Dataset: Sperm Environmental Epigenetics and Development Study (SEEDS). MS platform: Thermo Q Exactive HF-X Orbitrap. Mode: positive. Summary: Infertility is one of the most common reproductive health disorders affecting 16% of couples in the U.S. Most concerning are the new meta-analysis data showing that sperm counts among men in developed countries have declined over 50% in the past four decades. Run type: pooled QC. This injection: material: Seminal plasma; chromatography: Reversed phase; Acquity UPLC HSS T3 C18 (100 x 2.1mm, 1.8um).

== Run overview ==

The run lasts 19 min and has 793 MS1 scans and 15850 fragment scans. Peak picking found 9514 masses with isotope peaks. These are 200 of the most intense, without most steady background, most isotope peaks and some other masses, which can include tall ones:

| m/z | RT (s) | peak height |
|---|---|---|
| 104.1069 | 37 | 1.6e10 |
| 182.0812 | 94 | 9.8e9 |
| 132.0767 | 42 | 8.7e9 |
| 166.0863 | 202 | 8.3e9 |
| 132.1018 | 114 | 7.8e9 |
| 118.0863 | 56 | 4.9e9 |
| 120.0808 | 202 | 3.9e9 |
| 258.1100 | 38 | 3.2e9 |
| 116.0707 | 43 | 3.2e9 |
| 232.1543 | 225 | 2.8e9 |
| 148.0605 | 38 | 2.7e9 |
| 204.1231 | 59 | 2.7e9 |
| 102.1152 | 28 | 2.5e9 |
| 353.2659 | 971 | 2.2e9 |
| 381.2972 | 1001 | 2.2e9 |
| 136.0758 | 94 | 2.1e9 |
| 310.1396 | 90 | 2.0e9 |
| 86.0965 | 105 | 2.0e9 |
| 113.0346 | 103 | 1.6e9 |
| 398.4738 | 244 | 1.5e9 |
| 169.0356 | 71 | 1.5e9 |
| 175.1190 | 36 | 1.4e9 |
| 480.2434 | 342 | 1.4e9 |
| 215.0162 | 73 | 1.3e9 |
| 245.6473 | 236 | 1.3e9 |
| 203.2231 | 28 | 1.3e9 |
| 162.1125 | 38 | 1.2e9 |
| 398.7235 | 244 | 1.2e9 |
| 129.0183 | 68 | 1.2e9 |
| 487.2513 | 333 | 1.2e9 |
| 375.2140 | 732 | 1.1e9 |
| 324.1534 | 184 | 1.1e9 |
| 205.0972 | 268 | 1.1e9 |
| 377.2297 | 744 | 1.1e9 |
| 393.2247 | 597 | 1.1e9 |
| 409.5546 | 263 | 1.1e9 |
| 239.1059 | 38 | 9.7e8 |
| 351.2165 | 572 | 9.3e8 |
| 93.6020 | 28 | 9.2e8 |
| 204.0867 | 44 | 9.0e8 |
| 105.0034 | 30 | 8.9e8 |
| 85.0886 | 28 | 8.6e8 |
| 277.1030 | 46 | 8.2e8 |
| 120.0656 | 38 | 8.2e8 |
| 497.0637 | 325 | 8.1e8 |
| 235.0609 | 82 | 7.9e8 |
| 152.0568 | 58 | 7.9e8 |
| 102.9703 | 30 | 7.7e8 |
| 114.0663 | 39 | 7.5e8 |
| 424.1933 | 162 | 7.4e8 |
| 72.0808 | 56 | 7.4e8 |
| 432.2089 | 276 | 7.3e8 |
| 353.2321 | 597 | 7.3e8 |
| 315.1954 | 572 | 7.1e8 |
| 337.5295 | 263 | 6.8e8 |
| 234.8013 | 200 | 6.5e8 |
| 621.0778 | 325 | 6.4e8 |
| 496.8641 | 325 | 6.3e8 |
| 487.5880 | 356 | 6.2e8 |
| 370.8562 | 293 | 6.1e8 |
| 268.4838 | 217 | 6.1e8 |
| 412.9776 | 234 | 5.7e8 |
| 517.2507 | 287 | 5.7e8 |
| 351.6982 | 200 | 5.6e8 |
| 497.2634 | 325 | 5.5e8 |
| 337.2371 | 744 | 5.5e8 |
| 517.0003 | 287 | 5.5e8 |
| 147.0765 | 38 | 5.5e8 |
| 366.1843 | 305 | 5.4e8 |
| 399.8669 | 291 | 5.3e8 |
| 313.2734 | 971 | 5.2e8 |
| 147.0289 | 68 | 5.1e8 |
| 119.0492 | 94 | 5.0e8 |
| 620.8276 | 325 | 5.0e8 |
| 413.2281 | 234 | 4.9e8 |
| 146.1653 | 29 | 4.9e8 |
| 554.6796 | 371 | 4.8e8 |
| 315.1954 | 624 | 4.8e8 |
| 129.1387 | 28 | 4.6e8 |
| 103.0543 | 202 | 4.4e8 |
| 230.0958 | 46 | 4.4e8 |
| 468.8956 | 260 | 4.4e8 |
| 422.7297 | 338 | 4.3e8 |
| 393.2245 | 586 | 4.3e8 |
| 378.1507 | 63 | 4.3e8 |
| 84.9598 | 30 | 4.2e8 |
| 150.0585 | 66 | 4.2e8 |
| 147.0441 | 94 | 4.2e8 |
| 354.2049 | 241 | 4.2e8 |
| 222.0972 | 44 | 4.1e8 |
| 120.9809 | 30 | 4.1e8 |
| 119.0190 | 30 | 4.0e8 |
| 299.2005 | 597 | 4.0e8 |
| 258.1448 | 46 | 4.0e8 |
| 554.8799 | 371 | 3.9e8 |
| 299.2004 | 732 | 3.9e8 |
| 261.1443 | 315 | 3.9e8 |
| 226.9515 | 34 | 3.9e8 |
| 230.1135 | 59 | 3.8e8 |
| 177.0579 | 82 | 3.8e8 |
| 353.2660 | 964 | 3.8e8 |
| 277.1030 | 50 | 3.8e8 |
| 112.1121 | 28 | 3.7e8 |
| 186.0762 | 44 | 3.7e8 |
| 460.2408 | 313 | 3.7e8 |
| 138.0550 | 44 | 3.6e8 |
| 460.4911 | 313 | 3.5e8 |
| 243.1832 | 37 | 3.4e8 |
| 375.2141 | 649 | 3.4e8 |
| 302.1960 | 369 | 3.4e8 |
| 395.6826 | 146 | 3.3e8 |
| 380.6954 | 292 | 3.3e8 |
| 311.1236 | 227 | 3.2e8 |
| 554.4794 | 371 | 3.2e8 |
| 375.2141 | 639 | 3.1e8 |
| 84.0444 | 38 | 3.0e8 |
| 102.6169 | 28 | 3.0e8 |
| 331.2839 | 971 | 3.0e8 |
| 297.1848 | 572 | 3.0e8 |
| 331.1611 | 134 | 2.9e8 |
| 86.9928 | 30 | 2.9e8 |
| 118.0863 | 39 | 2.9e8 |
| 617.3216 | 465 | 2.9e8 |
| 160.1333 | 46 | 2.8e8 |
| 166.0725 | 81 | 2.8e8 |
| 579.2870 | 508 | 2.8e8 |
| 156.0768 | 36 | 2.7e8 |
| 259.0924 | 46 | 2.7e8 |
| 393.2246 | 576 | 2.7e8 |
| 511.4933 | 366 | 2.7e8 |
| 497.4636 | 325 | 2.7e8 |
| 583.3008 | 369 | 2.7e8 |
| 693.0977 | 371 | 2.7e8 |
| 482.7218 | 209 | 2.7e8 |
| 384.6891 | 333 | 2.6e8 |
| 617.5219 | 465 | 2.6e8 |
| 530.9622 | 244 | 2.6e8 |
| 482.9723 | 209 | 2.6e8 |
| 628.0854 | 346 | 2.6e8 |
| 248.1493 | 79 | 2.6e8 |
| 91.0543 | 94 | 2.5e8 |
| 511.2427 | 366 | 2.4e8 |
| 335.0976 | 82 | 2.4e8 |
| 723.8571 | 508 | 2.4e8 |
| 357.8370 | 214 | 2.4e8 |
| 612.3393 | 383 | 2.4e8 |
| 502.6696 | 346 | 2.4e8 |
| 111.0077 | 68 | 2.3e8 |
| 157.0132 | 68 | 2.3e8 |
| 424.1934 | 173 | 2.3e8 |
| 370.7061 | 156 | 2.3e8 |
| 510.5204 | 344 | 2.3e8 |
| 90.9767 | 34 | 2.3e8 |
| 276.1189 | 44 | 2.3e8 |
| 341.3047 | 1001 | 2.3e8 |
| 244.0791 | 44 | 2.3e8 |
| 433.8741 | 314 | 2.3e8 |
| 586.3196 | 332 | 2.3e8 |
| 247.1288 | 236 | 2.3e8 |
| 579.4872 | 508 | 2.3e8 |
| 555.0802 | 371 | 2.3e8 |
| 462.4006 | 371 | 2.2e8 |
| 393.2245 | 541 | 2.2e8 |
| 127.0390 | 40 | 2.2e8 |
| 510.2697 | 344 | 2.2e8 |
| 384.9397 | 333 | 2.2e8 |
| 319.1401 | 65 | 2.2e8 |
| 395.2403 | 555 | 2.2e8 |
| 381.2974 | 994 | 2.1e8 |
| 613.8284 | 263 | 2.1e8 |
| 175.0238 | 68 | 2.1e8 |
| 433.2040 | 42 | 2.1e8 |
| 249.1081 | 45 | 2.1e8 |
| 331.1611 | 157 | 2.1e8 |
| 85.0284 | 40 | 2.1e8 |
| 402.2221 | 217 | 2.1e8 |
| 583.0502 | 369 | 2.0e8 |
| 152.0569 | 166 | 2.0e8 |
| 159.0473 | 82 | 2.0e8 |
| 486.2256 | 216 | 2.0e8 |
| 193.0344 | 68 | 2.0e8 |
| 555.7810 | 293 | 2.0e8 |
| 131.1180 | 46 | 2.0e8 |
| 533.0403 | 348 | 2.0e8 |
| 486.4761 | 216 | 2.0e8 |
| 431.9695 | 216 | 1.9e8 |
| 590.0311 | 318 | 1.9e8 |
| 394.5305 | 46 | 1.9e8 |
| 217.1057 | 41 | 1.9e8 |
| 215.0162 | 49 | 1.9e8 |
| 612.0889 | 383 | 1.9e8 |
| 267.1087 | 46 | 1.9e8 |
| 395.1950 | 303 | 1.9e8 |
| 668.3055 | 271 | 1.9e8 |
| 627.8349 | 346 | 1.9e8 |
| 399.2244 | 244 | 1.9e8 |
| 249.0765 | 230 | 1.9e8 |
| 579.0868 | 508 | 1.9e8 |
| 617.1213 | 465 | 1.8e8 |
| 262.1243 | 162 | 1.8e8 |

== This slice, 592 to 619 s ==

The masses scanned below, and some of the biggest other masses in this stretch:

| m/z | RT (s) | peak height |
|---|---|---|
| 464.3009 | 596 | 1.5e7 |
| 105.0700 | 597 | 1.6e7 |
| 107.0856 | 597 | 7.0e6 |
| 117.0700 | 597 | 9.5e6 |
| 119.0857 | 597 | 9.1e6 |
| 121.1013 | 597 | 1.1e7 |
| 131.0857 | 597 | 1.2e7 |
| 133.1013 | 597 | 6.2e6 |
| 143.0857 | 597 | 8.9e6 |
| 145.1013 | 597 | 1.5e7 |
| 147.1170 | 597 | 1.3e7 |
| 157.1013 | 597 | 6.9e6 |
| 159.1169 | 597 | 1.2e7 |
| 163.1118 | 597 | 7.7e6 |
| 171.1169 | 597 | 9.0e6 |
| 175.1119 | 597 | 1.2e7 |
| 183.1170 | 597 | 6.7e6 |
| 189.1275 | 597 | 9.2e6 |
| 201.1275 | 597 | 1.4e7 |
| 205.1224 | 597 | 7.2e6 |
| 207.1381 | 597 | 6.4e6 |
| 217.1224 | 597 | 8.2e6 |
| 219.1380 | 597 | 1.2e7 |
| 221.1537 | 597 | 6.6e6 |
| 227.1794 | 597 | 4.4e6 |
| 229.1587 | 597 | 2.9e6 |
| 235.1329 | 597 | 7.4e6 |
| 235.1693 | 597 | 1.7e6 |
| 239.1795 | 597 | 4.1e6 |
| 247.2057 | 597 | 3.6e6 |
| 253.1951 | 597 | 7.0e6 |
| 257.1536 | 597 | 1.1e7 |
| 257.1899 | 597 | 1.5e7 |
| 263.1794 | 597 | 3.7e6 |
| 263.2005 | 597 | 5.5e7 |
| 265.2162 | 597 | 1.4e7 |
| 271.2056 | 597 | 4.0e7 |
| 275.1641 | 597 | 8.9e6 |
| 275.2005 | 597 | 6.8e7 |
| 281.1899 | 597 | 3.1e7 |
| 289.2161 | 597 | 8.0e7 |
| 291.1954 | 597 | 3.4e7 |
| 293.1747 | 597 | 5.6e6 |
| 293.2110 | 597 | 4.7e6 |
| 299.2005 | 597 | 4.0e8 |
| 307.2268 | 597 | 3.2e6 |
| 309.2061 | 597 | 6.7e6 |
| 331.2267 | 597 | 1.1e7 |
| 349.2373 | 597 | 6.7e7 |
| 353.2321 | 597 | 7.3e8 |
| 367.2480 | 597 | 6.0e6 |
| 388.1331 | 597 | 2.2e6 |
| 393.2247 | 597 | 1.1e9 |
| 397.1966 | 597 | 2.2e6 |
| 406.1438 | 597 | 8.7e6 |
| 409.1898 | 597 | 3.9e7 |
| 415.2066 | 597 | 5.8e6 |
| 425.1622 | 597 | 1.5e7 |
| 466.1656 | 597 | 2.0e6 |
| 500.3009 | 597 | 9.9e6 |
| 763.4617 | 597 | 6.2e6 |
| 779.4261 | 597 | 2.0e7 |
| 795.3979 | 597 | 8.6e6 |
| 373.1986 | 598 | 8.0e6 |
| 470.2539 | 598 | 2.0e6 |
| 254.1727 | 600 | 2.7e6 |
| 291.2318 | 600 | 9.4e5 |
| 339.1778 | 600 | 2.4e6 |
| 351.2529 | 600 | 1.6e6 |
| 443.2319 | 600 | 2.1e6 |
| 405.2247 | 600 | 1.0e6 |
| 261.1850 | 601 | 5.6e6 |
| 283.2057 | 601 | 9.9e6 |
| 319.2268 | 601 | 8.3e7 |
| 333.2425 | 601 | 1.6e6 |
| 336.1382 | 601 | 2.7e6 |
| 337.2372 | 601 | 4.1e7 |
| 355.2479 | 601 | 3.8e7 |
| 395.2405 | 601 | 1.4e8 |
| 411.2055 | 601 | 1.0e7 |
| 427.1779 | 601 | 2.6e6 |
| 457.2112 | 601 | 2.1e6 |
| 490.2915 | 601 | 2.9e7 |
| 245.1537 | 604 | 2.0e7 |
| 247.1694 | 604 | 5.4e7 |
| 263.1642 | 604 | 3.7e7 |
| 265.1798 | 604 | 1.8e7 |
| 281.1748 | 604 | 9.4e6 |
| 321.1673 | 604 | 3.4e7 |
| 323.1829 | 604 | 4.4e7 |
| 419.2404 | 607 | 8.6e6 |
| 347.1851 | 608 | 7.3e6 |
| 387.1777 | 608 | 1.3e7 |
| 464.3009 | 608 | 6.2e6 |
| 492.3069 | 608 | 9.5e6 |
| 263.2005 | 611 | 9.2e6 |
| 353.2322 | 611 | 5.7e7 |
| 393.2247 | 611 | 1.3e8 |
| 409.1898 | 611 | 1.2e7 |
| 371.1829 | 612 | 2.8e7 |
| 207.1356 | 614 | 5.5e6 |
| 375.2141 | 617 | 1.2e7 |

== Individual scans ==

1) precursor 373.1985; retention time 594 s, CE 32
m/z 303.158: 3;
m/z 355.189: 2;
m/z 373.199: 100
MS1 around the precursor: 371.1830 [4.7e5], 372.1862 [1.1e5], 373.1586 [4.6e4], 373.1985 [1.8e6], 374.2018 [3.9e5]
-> Ion C20H30NaO5+, likely [M+Na]+ of C20H30O5; structure open. Likely class: Prenol lipids.
Possible structures for C20H30O5 [M+Na]+ (probability): C=CC1(C)CC(=O)C2(O)C(C)(O1)C(O)C=C1C(C)(C)CCC(O)C12C (0.18) | CC(C)=CCC(O)C1(O)C(O)=C(C(=O)C(C)C)C(=O)C1CC=C(C)C (0.11) | C=CC1(C)CC(=O)C2(O)C(C)(CC(=O)C3C(C)(C)CCC(O)C32C)O1 (in silico) (0.03) | something else (0.68)
Peak formulas, by exact mass: m/z 373.199 C20H30NaO5+ precursor | m/z 355.189 C20H28NaO4+ | m/z 303.158 C16H24NaO4+

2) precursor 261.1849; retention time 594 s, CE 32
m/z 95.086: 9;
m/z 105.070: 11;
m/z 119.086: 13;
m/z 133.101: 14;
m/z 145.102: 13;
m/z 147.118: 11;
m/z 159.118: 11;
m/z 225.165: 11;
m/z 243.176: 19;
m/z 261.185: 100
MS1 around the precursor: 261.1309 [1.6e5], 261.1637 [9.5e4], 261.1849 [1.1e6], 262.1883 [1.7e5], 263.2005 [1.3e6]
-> Ion formula C17H25O2+; adduct and structure open.
Peak formulas, by exact mass: m/z 261.185 C17H25O2+ precursor | m/z 225.165 C17H21+ | m/z 159.118 C12H15+ | m/z 147.118 C11H15+ | m/z 145.102 C11H13+ | m/z 133.101 C10H13+ | m/z 119.086 C9H11+ | m/z 105.070 C8H9+ | m/z 95.086 C7H11+

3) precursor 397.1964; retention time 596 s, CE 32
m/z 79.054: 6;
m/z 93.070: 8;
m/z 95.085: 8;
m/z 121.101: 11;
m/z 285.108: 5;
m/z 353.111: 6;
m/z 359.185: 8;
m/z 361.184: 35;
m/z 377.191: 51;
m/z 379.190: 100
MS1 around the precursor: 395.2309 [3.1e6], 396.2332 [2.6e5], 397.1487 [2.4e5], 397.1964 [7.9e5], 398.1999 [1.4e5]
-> Neutral losses: HF to 377.191. Fragments with one fitting formula: 121.101 C9H13+, 95.085 C7H11+, 93.070 C7H9+, 79.054 C6H7+. No confident formula. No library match.

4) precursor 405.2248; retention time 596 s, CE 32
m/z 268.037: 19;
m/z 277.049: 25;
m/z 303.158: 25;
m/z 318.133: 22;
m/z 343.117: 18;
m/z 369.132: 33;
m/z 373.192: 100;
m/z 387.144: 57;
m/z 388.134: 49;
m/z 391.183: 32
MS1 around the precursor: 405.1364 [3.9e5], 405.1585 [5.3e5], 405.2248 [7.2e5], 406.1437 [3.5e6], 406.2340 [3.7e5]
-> Ion formula probably C21H34NaO6+. This scan alone may not settle the call. Much of the strong signal is not assigned to this ion. The spectrum may be mixed.

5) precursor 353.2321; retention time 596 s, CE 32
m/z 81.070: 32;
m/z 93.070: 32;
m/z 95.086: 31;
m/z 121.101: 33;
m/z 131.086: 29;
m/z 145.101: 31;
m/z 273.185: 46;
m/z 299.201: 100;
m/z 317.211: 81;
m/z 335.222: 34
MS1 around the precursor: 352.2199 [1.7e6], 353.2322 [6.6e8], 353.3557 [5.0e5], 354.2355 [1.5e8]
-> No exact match. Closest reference: 16,16-dimethyl Prostaglandin E1, CCCCC(C)(C)C(O)C=CC1C(O)CC(=O)C1CCCCCCC(=O)O ([M+H]+ 383.2792), shifted by -30.0470 (-C2H6). Likely C20H32O5, observed as [M+H]+. The link is tentative.
Peak formulas, by exact mass: m/z 335.222 C20H31O4+ | m/z 317.211 C20H29O3+ | m/z 299.201 C20H27O2+ | m/z 273.185 C18H25O2+ | m/z 145.101 C11H13+ | m/z 131.086 C10H11+ | m/z 121.101 C9H13+ | m/z 95.086 C7H11+ | m/z 93.070 C7H9+ | m/z 81.070 C6H9+

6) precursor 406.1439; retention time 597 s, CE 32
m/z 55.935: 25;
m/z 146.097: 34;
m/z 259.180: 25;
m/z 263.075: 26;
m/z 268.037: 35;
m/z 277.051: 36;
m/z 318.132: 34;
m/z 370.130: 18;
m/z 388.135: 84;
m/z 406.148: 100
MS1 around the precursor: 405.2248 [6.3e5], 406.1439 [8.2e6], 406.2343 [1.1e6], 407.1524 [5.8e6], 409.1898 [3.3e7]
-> Probably not a sample metabolite as such: iron adduct ion, FeC17H33NO4Cl+. This scan alone may not settle the call.

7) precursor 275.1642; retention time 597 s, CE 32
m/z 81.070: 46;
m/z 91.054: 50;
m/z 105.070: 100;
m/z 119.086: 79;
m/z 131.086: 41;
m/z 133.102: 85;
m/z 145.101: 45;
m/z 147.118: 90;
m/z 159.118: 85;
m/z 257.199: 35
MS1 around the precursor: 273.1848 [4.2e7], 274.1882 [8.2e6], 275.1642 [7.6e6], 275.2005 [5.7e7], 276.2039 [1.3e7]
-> Ion formula C17H23O3+; adduct and structure open.
Peak formulas, by exact mass: m/z 159.118 C12H15+ | m/z 147.118 C11H15+ | m/z 145.101 C11H13+ | m/z 133.102 C10H13+ | m/z 131.086 C10H11+ | m/z 119.086 C9H11+ | m/z 105.070 C8H9+ | m/z 91.054 C7H7+ | m/z 81.070 C6H9+

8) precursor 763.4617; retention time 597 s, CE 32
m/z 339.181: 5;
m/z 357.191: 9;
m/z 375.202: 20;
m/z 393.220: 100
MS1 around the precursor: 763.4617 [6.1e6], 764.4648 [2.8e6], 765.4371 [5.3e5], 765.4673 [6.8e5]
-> Ion formula C40H68NaO12+; adduct and structure open. This scan alone may not settle the call.
Peak formulas, by exact mass: m/z 375.202 C18H31O8+ | m/z 357.191 C18H29O7+ | m/z 339.181 C18H27O6+

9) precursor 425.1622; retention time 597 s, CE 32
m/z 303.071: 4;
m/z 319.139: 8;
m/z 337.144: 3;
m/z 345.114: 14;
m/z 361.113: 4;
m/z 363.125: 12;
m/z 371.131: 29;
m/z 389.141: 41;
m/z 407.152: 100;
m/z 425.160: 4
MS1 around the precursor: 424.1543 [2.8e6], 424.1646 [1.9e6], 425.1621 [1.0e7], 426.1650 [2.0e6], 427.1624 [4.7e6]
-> Neutral losses: H2O to 407.152, 2 H2O to 389.141, 3 H2O to 371.131. No confident formula. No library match.

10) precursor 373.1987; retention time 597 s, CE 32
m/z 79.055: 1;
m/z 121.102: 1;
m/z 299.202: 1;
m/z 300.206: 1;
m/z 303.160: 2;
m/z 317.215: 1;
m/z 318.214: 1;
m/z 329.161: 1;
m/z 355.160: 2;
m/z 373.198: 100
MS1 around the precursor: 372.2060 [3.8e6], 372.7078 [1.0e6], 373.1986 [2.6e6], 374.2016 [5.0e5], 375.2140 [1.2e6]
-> Ion formula probably C20H30NaO5+.

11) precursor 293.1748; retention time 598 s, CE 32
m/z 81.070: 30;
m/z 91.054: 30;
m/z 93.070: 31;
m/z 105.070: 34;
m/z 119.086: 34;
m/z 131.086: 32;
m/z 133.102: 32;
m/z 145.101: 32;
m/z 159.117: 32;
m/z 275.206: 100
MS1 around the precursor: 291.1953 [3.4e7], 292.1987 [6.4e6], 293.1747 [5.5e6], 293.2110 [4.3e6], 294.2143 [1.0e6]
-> Ion formula C17H25O4+; adduct and structure open.
Peak formulas, by exact mass: m/z 159.117 C12H15+ | m/z 145.101 C11H13+ | m/z 133.102 C10H13+ | m/z 131.086 C10H11+ | m/z 119.086 C9H11+ | m/z 105.070 C8H9+ | m/z 93.070 C7H9+ | m/z 91.054 C7H7+ | m/z 81.070 C6H9+

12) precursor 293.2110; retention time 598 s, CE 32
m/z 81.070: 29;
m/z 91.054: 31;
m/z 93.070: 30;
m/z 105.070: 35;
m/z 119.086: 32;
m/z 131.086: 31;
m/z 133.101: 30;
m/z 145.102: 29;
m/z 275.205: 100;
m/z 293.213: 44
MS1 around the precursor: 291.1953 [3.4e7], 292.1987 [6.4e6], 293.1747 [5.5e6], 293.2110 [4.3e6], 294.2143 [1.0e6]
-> Ion C18H29O3+, likely [M+H]+ of C18H28O3; structure open. Likely class: Fatty Acyls. The spectrum may be mixed.
Peak formulas, by exact mass: m/z 293.213 C18H29O3+ precursor | m/z 145.102 C11H13+ | m/z 133.101 C10H13+ | m/z 131.086 C10H11+ | m/z 119.086 C9H11+ | m/z 105.070 C8H9+ | m/z 93.070 C7H9+ | m/z 91.054 C7H7+ | m/z 81.070 C6H9+

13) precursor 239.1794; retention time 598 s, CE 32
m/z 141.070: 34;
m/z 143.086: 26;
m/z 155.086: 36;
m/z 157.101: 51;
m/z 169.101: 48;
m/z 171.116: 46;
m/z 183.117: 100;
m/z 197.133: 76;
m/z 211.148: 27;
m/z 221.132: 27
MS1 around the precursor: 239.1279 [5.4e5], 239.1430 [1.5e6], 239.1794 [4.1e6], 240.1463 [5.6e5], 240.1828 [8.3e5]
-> Neutral losses: C2H4 to 211.148, C3H6 to 197.133, C4H8 to 183.117, C5H8 to 171.116. Formula candidates: C18H23+, score 0.88. If C18H23+: fragments: 211.148 C16H19+, 197.133 C15H17+, 183.117 C14H15+, 171.116 C13H15+, 169.101 C13H13+, 157.101 C12H13+, 155.086 C12H11+, 143.086 C11H11+, 141.070 C11H9+. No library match.

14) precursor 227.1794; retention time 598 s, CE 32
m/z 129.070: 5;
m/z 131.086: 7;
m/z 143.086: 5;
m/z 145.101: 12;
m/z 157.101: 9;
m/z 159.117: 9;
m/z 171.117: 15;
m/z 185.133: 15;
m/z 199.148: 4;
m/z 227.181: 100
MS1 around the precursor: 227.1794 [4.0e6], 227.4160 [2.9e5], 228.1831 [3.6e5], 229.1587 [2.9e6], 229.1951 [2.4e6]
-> Neutral losses: C2H4 to 199.148, C3H6 to 185.133, C4H8 to 171.117, C5H8 to 159.117. Formula candidates: C17H23+, score 0.86. If C17H23+: fragments: 199.148 C15H19+, 185.133 C14H17+, 171.117 C13H15+, 159.117 C12H15+, 157.101 C12H13+, 145.101 C11H13+, 143.086 C11H11+, 131.086 C10H11+, 129.070 C10H9+. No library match.

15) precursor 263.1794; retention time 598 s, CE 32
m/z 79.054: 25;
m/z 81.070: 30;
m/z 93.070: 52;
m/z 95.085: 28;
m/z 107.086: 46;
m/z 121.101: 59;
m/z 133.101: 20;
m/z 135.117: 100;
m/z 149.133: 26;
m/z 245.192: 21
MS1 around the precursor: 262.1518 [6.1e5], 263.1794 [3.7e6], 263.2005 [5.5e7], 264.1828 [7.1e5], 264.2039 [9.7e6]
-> Ion formula C20H23+; adduct and structure open. Another ion of the same compound would help confirm this.
Peak formulas, by exact mass: m/z 149.133 C11H17+ | m/z 135.117 C10H15+ | m/z 133.101 C10H13+ | m/z 121.101 C9H13+ | m/z 107.086 C8H11+ | m/z 95.085 C7H11+ | m/z 93.070 C7H9+ | m/z 81.070 C6H9+ | m/z 79.054 C6H7+

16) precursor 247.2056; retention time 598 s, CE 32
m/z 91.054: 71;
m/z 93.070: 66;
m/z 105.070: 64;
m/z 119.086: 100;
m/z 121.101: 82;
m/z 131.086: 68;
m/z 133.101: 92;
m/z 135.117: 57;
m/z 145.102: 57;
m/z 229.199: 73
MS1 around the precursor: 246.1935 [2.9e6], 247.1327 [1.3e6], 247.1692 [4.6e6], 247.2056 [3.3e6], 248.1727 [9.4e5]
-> Ion formula C17H27O+; adduct and structure open. The spectrum may be mixed.
Peak formulas, by exact mass: m/z 145.102 C11H13+ | m/z 135.117 C10H15+ | m/z 133.101 C10H13+ | m/z 131.086 C10H11+ | m/z 121.101 C9H13+ | m/z 119.086 C9H11+ | m/z 105.070 C8H9+ | m/z 93.070 C7H9+ | m/z 91.054 C7H7+

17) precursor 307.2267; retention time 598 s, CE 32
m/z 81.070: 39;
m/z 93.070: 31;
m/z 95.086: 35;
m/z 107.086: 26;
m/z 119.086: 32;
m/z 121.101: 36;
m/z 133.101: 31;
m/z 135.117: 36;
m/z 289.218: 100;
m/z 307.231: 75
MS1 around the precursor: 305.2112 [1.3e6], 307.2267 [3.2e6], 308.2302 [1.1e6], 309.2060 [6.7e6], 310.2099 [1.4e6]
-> Fragments with one fitting formula: 135.117 C10H15+, 133.101 C10H13+, 121.101 C9H13+, 119.086 C9H11+, 107.086 C8H11+, 95.086 C7H11+, 93.070 C7H9+, 81.070 C6H9+. No confident formula. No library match.

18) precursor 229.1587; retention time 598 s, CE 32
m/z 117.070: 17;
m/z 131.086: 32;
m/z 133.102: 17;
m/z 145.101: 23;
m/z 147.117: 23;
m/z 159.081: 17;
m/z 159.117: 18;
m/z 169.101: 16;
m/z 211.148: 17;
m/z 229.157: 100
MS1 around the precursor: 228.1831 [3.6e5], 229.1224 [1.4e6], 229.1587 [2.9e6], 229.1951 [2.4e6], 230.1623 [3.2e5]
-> Neutral losses: H2O to 211.148. Fragments with one fitting formula: 169.101 C13H13+, 159.117 C12H15+, 147.117 C11H15+, 145.101 C11H13+, 133.102 C10H13+, 131.086 C10H11+, 117.070 C9H9+. No confident formula. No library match. The spectrum may be mixed.

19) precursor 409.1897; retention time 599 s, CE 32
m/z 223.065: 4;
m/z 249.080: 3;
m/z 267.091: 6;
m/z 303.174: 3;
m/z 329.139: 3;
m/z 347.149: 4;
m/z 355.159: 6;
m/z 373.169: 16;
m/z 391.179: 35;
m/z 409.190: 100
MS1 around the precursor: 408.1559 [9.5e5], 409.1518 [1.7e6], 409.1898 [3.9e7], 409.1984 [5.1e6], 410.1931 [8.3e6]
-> Likely metal adduct ion.

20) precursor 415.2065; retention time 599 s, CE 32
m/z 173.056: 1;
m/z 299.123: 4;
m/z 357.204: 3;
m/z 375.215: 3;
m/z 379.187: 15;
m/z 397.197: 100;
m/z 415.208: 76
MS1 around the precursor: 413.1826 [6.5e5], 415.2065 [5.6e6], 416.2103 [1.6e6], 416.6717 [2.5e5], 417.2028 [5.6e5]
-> Neutral losses: H2O to 397.197. No confident formula. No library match.

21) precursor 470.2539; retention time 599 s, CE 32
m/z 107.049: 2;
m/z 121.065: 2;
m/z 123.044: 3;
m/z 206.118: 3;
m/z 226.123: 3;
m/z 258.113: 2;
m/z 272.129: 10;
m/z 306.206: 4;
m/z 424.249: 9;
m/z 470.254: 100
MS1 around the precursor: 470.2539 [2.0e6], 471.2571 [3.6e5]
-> Ion C27H36NO6+, likely [M+H]+ of C27H35NO6; structure open.
Peak formulas, by exact mass: m/z 470.254 C27H36NO6+ precursor | m/z 424.249 C26H34NO4+ | m/z 306.206 C18H28NO3+ | m/z 272.129 C16H18NO3+ | m/z 258.113 C15H16NO3+ | m/z 226.123 C15H16NO+ | m/z 206.118 C12H16NO2+ | m/z 123.044 C7H7O2+ | m/z 121.065 C8H9O+ | m/z 107.049 C7H7O+

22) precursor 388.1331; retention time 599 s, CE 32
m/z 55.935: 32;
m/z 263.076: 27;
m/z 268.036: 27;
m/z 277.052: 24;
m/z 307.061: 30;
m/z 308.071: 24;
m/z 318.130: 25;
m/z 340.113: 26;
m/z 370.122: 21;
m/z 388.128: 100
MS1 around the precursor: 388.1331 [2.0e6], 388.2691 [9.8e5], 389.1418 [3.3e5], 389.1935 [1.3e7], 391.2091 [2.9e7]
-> Probably not a sample metabolite as such: iron adduct ion, FeC17H31NO3Cl+.

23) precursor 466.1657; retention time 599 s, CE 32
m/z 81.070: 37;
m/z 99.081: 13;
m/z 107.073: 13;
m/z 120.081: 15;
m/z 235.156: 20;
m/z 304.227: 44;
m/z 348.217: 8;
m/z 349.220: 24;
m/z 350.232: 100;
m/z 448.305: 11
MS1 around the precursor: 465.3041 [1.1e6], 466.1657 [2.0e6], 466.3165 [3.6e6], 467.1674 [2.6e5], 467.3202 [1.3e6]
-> Fragments with one fitting formula: 120.081 C8H10N+, 99.081 C6H11O+, 81.070 C6H9+. No confident formula. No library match. The spectrum may be mixed.

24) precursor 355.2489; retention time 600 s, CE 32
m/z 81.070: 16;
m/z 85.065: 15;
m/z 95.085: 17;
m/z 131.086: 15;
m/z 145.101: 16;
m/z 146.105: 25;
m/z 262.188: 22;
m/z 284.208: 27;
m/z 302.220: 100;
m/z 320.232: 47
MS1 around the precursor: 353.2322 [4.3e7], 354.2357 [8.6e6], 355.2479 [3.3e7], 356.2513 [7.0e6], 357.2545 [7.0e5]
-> Ion formula probably C20H35O5+. This scan alone may not settle the call.

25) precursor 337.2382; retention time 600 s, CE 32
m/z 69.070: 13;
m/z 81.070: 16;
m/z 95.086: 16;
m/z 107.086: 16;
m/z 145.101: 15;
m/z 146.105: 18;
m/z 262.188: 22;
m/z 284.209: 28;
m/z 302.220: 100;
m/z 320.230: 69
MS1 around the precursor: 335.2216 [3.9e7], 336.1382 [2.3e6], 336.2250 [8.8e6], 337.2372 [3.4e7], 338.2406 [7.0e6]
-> Ion formula probably C20H33O4+. Another ion of the same compound would help confirm this. Much of the strong signal is not assigned to this ion.

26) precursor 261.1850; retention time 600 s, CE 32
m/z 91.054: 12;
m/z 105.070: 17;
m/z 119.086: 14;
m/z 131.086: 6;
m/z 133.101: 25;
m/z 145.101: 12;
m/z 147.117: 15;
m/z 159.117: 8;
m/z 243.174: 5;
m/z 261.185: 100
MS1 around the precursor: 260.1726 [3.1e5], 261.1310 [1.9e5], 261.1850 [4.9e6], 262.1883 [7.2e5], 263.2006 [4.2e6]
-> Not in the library, but it fragments like Androsterone (CC12CCC3C(CCC4CC(O)CCC43C)C1CCC2=O) offset by -30.0470 = -C2H6. That gives C17H24O2 ([M+H]+). The scaffold is a hypothesis.
Peak formulas, by exact mass: m/z 261.185 C17H25O2+ precursor | m/z 159.117 C12H15+ | m/z 147.117 C11H15+ | m/z 145.101 C11H13+ | m/z 133.101 C10H13+ | m/z 131.086 C10H11+ | m/z 119.086 C9H11+ | m/z 105.070 C8H9+ | m/z 91.054 C7H7+

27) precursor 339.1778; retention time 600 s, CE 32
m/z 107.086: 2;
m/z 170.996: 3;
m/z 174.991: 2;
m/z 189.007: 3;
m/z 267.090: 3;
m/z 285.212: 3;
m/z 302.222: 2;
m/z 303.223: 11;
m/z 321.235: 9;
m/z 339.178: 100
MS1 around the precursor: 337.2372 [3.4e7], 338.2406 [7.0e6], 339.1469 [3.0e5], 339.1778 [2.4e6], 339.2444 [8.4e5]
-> Ion formula probably C16H28NaO6+. This spectrum alone may not be enough to confirm it.

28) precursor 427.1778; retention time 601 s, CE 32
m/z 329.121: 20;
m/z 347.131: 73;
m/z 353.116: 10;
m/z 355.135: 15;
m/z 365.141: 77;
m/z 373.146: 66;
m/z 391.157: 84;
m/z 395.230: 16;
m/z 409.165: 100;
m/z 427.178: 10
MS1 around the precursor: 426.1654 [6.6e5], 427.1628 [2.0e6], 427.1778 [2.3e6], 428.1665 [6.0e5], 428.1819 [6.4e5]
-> Neutral losses: 2 H2O to 391.157, 3 H2O to 373.146. No confident formula. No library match.

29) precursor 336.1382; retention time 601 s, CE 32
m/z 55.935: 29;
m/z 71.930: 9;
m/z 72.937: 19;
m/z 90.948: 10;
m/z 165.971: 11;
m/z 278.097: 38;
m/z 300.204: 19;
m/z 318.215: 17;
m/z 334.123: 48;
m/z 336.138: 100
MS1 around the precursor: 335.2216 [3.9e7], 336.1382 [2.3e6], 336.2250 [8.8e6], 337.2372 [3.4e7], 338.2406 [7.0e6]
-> Probably not a sample metabolite as such: iron adduct ion, FeC17H28O3+. The spectrum may be mixed.

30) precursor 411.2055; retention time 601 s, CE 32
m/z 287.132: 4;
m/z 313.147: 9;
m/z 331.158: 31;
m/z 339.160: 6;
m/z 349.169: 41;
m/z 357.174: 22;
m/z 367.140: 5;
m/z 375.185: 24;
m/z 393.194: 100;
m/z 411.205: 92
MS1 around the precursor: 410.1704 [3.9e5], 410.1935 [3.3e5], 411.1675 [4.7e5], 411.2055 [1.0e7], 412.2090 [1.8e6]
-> Neutral losses: H2O to 393.194, 2 H2O to 375.185, 3 H2O to 357.174. No confident formula. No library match.

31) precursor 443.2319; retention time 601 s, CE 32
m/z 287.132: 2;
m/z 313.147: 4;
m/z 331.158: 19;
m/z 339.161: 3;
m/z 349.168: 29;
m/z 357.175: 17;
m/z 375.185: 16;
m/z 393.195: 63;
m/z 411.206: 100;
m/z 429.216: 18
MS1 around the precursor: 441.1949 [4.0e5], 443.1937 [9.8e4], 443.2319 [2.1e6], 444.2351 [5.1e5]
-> Neutral losses: CH4O to 411.206. Formula candidates: C20H35N4O5S+, score 0.16. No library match.

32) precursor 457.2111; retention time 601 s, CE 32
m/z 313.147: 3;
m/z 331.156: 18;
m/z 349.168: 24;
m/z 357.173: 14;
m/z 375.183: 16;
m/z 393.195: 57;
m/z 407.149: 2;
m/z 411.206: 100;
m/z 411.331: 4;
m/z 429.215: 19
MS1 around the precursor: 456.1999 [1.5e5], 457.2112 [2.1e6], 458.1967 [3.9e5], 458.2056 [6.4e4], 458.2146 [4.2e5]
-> Neutral losses: CH2O2 to 411.206, CH2O2 + H2O to 393.195. No confident formula. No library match.

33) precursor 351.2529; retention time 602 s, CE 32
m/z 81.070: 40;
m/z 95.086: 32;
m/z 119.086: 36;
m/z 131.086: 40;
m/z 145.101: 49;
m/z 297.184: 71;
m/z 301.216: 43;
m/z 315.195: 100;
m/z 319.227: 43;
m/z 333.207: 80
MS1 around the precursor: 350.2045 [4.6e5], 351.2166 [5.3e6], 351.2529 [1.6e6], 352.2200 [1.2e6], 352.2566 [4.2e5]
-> Ion formula probably C21H35O4+. The spectrum may be mixed.
Peak formulas, by exact mass: m/z 319.227 C20H31O3+ | m/z 301.216 C20H29O2+ | m/z 145.101 C11H13+ | m/z 131.086 C10H11+ | m/z 119.086 C9H11+ | m/z 95.086 C7H11+ | m/z 81.070 C6H9+

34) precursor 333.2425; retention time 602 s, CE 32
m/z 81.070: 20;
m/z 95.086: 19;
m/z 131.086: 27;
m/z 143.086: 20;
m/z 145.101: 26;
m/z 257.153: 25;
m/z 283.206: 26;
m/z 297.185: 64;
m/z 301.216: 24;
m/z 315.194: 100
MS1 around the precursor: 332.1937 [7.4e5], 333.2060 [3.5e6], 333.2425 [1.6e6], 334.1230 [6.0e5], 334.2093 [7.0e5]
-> Ion formula probably C21H33O3+. The spectrum may be mixed.
Peak formulas, by exact mass: m/z 301.216 C20H29O2+ | m/z 283.206 C20H27O+ | m/z 145.101 C11H13+ | m/z 143.086 C11H11+ | m/z 131.086 C10H11+ | m/z 95.086 C7H11+ | m/z 81.070 C6H9+

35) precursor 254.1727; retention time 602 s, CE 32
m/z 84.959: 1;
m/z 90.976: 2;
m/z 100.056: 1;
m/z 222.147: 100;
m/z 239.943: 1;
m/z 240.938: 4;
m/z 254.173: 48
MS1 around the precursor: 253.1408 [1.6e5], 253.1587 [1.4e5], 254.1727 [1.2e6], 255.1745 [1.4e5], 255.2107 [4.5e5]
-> Ion formula probably C12H25NNaO3+. This scan alone may not settle the call.
Peak formulas, by exact mass: m/z 254.173 C12H25NNaO3+ precursor | m/z 222.147 C11H21NNaO2+

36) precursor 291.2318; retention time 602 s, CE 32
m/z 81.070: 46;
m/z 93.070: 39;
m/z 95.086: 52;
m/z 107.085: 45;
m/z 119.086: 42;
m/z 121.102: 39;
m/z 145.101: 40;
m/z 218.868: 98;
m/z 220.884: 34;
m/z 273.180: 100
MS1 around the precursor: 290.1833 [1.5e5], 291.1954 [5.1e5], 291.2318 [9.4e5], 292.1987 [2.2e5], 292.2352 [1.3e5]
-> Fragments with one fitting formula: 145.101 C11H13+, 121.102 C9H13+, 119.086 C9H11+, 107.085 C8H11+, 95.086 C7H11+, 93.070 C7H9+, 81.070 C6H9+. No confident formula. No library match.

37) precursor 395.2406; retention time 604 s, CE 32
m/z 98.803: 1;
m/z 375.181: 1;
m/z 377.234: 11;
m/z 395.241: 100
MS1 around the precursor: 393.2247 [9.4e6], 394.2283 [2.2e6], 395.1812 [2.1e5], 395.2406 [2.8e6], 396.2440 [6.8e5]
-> Ion formula C20H36NaO6+; adduct and structure open. This scan alone may not settle the call.

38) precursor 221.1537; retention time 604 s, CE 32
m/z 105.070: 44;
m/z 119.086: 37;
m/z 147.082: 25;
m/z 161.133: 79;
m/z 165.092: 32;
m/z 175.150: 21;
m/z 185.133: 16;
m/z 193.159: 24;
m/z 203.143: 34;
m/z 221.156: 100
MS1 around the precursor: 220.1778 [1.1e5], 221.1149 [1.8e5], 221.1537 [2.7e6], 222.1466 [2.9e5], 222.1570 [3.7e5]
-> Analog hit: Dihydrojasmonic Acid | CCCCCC1C(=O)CCC1CC(=O)O | [M+H-H2O]+ | delta +26.0157 | +C2H2. That gives C14H21O2+. Likely change: C2H2 more (two carbons and a double bond). The link is tentative.
Peak formulas, by exact mass: m/z 221.156 C14H21O2+ precursor | m/z 203.143 C14H19O+ | m/z 193.159 C13H21O+ | m/z 185.133 C14H17+ | m/z 165.092 C10H13O2+ | m/z 161.133 C12H17+ | m/z 119.086 C9H11+ | m/z 105.070 C8H9+

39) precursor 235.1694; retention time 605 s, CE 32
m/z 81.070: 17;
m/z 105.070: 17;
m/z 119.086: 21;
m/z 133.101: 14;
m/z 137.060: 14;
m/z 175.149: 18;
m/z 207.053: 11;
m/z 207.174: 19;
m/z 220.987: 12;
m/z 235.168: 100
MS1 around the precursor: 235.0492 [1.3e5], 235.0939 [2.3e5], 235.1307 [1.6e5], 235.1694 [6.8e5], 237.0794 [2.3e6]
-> Neutral losses: CO to 207.174, C2H4O2 to 175.149. Formula candidates: C15H23O2+, score 0.88. If C15H23O2+: peaks explained: 207.174 C14H23O+, 175.149 C13H19+, 137.060 C8H9O2+, 133.101 C10H13+, 119.086 C9H11+, 105.070 C8H9+, 81.070 C6H9+. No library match.

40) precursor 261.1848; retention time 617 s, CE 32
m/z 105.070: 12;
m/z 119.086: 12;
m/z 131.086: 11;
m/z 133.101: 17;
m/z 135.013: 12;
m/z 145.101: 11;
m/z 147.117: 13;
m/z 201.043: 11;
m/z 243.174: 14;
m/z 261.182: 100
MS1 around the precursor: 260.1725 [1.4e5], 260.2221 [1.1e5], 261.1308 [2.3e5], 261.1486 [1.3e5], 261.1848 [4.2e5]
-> Neutral losses: H2O to 243.174. Formula candidates: C17H25O2+, score 0.80. If C17H25O2+: assigned ions: 243.174 C17H23O+, 147.117 C11H15+, 145.101 C11H13+, 133.101 C10H13+, 131.086 C10H11+, 119.086 C9H11+, 105.070 C8H9+. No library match. The spectrum may be mixed.

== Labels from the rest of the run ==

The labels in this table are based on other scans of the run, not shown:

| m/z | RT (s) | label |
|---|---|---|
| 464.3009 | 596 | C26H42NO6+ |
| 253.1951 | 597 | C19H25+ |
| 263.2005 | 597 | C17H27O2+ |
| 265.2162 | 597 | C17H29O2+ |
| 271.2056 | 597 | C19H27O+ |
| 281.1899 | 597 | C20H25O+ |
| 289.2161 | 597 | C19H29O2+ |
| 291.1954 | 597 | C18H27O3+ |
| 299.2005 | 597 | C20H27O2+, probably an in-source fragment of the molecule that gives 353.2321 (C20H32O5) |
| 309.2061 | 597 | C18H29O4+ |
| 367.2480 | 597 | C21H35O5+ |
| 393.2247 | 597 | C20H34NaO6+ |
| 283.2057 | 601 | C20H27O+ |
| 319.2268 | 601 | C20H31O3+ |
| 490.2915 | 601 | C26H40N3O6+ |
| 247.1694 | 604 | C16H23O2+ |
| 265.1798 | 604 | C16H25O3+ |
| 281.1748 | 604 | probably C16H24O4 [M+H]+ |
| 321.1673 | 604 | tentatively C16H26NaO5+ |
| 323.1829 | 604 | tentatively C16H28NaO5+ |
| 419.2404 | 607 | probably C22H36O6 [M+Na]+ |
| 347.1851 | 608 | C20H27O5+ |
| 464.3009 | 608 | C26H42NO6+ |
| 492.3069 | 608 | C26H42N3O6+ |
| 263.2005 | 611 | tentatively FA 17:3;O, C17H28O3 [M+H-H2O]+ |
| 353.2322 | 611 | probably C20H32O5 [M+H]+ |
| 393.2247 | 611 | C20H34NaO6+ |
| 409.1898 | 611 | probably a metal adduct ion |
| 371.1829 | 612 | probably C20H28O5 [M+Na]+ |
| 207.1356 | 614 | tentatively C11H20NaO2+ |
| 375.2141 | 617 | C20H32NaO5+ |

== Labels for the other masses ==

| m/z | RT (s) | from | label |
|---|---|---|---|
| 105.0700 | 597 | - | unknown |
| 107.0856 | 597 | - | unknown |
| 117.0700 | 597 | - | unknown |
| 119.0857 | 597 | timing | probably an in-source fragment of the molecule that gives 221.1537 (C14H21O2+) |
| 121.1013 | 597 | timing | probably an in-source fragment of the molecule that gives 353.2321 (C20H32O5) |
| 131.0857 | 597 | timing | probably an in-source fragment of the molecule that gives 353.2321 (C20H32O5) |
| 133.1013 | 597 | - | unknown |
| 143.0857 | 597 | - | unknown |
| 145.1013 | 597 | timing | probably an in-source fragment of the molecule that gives 353.2321 (C20H32O5) |
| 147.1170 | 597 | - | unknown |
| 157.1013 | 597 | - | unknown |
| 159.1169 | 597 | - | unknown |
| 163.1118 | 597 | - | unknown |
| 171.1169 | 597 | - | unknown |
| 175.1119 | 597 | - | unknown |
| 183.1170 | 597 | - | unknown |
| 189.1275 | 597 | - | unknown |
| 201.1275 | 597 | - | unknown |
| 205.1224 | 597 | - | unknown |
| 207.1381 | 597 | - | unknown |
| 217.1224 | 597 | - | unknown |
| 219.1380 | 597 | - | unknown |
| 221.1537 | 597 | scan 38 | C14H21O2+ |
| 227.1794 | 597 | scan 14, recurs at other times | unknown (perhaps background, or a peak's tail) |
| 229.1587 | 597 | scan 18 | unknown |
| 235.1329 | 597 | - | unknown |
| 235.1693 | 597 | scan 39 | unknown |
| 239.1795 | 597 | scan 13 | unknown |
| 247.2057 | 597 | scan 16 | C17H27O+ (the spectrum may be mixed) |
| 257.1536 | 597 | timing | probably [M+H-2H2O]+ of the molecule that gives 293.1747 (C17H24O4) |
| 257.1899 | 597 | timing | probably [M+H-2H2O]+ of the molecule that gives 293.2110 (C18H28O3) |
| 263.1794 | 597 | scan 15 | probably C20H23+ |
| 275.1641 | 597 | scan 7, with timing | probably [M+H-H2O]+ of the molecule that gives 293.1747 (C17H24O4) |
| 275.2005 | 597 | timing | probably [M+H-H2O]+ of the molecule that gives 293.2110 (C18H28O3) |
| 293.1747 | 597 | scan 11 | C17H25O4+, which with 275.1641 and 257.1536 fits [M+H]+ of C17H24O4 |
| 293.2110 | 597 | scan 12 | probably C18H28O3 [M+H]+ (the spectrum may be mixed) |
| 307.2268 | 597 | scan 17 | unknown |
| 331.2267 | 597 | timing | probably [M+H-2H2O]+ of the molecule that gives 367.2480 (C21H34O5) |
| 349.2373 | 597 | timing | probably [M+H-H2O]+ of the molecule that gives 367.2480 (C21H34O5) |
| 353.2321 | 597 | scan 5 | probably C20H32O5 [M+H]+ |
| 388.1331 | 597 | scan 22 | probably an iron adduct ion |
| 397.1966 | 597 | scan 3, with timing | probably [M+2Na-H]+ of the molecule that gives 353.2321 (C20H32O5) |
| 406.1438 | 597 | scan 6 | probably an iron adduct ion |
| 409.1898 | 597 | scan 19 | probably a metal adduct ion |
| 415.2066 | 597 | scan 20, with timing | probably [M+2Na-H]+ of the molecule that gives 393.2247 (C20H34O6) |
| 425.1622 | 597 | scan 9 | unknown |
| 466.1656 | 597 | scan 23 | unknown |
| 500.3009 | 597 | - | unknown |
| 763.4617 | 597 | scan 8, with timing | probably [2M+Na]+ of the molecule that gives 393.2247 (C20H34O6) |
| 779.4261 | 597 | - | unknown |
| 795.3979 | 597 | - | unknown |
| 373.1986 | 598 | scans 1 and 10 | probably C20H30O5 [M+Na]+ |
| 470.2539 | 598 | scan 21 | probably C27H35NO6 [M+H]+ |
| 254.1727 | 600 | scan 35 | tentatively C12H25NNaO3+ |
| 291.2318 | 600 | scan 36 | unknown |
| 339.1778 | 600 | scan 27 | tentatively C16H28NaO6+ |
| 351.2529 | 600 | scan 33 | tentatively C21H35O4+ (the spectrum may be mixed) |
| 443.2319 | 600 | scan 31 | unknown |
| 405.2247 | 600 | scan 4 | tentatively C21H34NaO6+ (the spectrum may be mixed) |
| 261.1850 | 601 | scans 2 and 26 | probably C17H24O2 [M+H]+ |
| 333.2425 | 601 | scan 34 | tentatively C21H33O3+ (the spectrum may be mixed) |
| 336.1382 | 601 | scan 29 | probably an iron adduct ion |
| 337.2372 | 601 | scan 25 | tentatively C20H33O4+ (the spectrum may be mixed) |
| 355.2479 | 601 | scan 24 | tentatively C20H35O5+ |
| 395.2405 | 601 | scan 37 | probably C20H36NaO6+ |
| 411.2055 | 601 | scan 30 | unknown |
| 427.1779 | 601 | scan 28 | unknown |
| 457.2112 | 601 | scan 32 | unknown |
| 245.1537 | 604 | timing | probably [M+H-2H2O]+ of the molecule that gives 281.1748 (C16H24O4) |
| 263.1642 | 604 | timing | probably [M+H-H2O]+ of the molecule that gives 281.1748 (C16H24O4) |
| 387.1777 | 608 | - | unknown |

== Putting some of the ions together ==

- At 597 s, 6 masses probably come from one molecule, C20H32O5: 353.2321 [M+H]+, 397.1966 [M+2Na-H]+, 121.1013 fragment, 131.0857 fragment, 145.1013 fragment and 299.2005 fragment.
- At 597 s, 3 masses probably come from one molecule, C18H28O3: 293.2110 [M+H]+, 275.2005 [M+H-H2O]+ and 257.1899 [M+H-2H2O]+.
- At 597 s, 3 masses probably come from one molecule, C17H24O4: 293.1747 [M+H]+, 275.1641 [M+H-H2O]+ and 257.1536 [M+H-2H2O]+.
- At 597 s, 3 masses probably come from one molecule, C20H34O6: 393.2247 [M+Na]+, 415.2066 [M+2Na-H]+ and 763.4617 [2M+Na]+.
- At 597 s, 3 masses probably come from one molecule, C21H34O5: 367.2480 [M+H]+, 349.2373 [M+H-H2O]+ and 331.2267 [M+H-2H2O]+.
- At 604 s, 3 masses probably come from one molecule, C16H24O4: 281.1748 [M+H]+, 263.1642 [M+H-H2O]+ and 245.1537 [M+H-2H2O]+.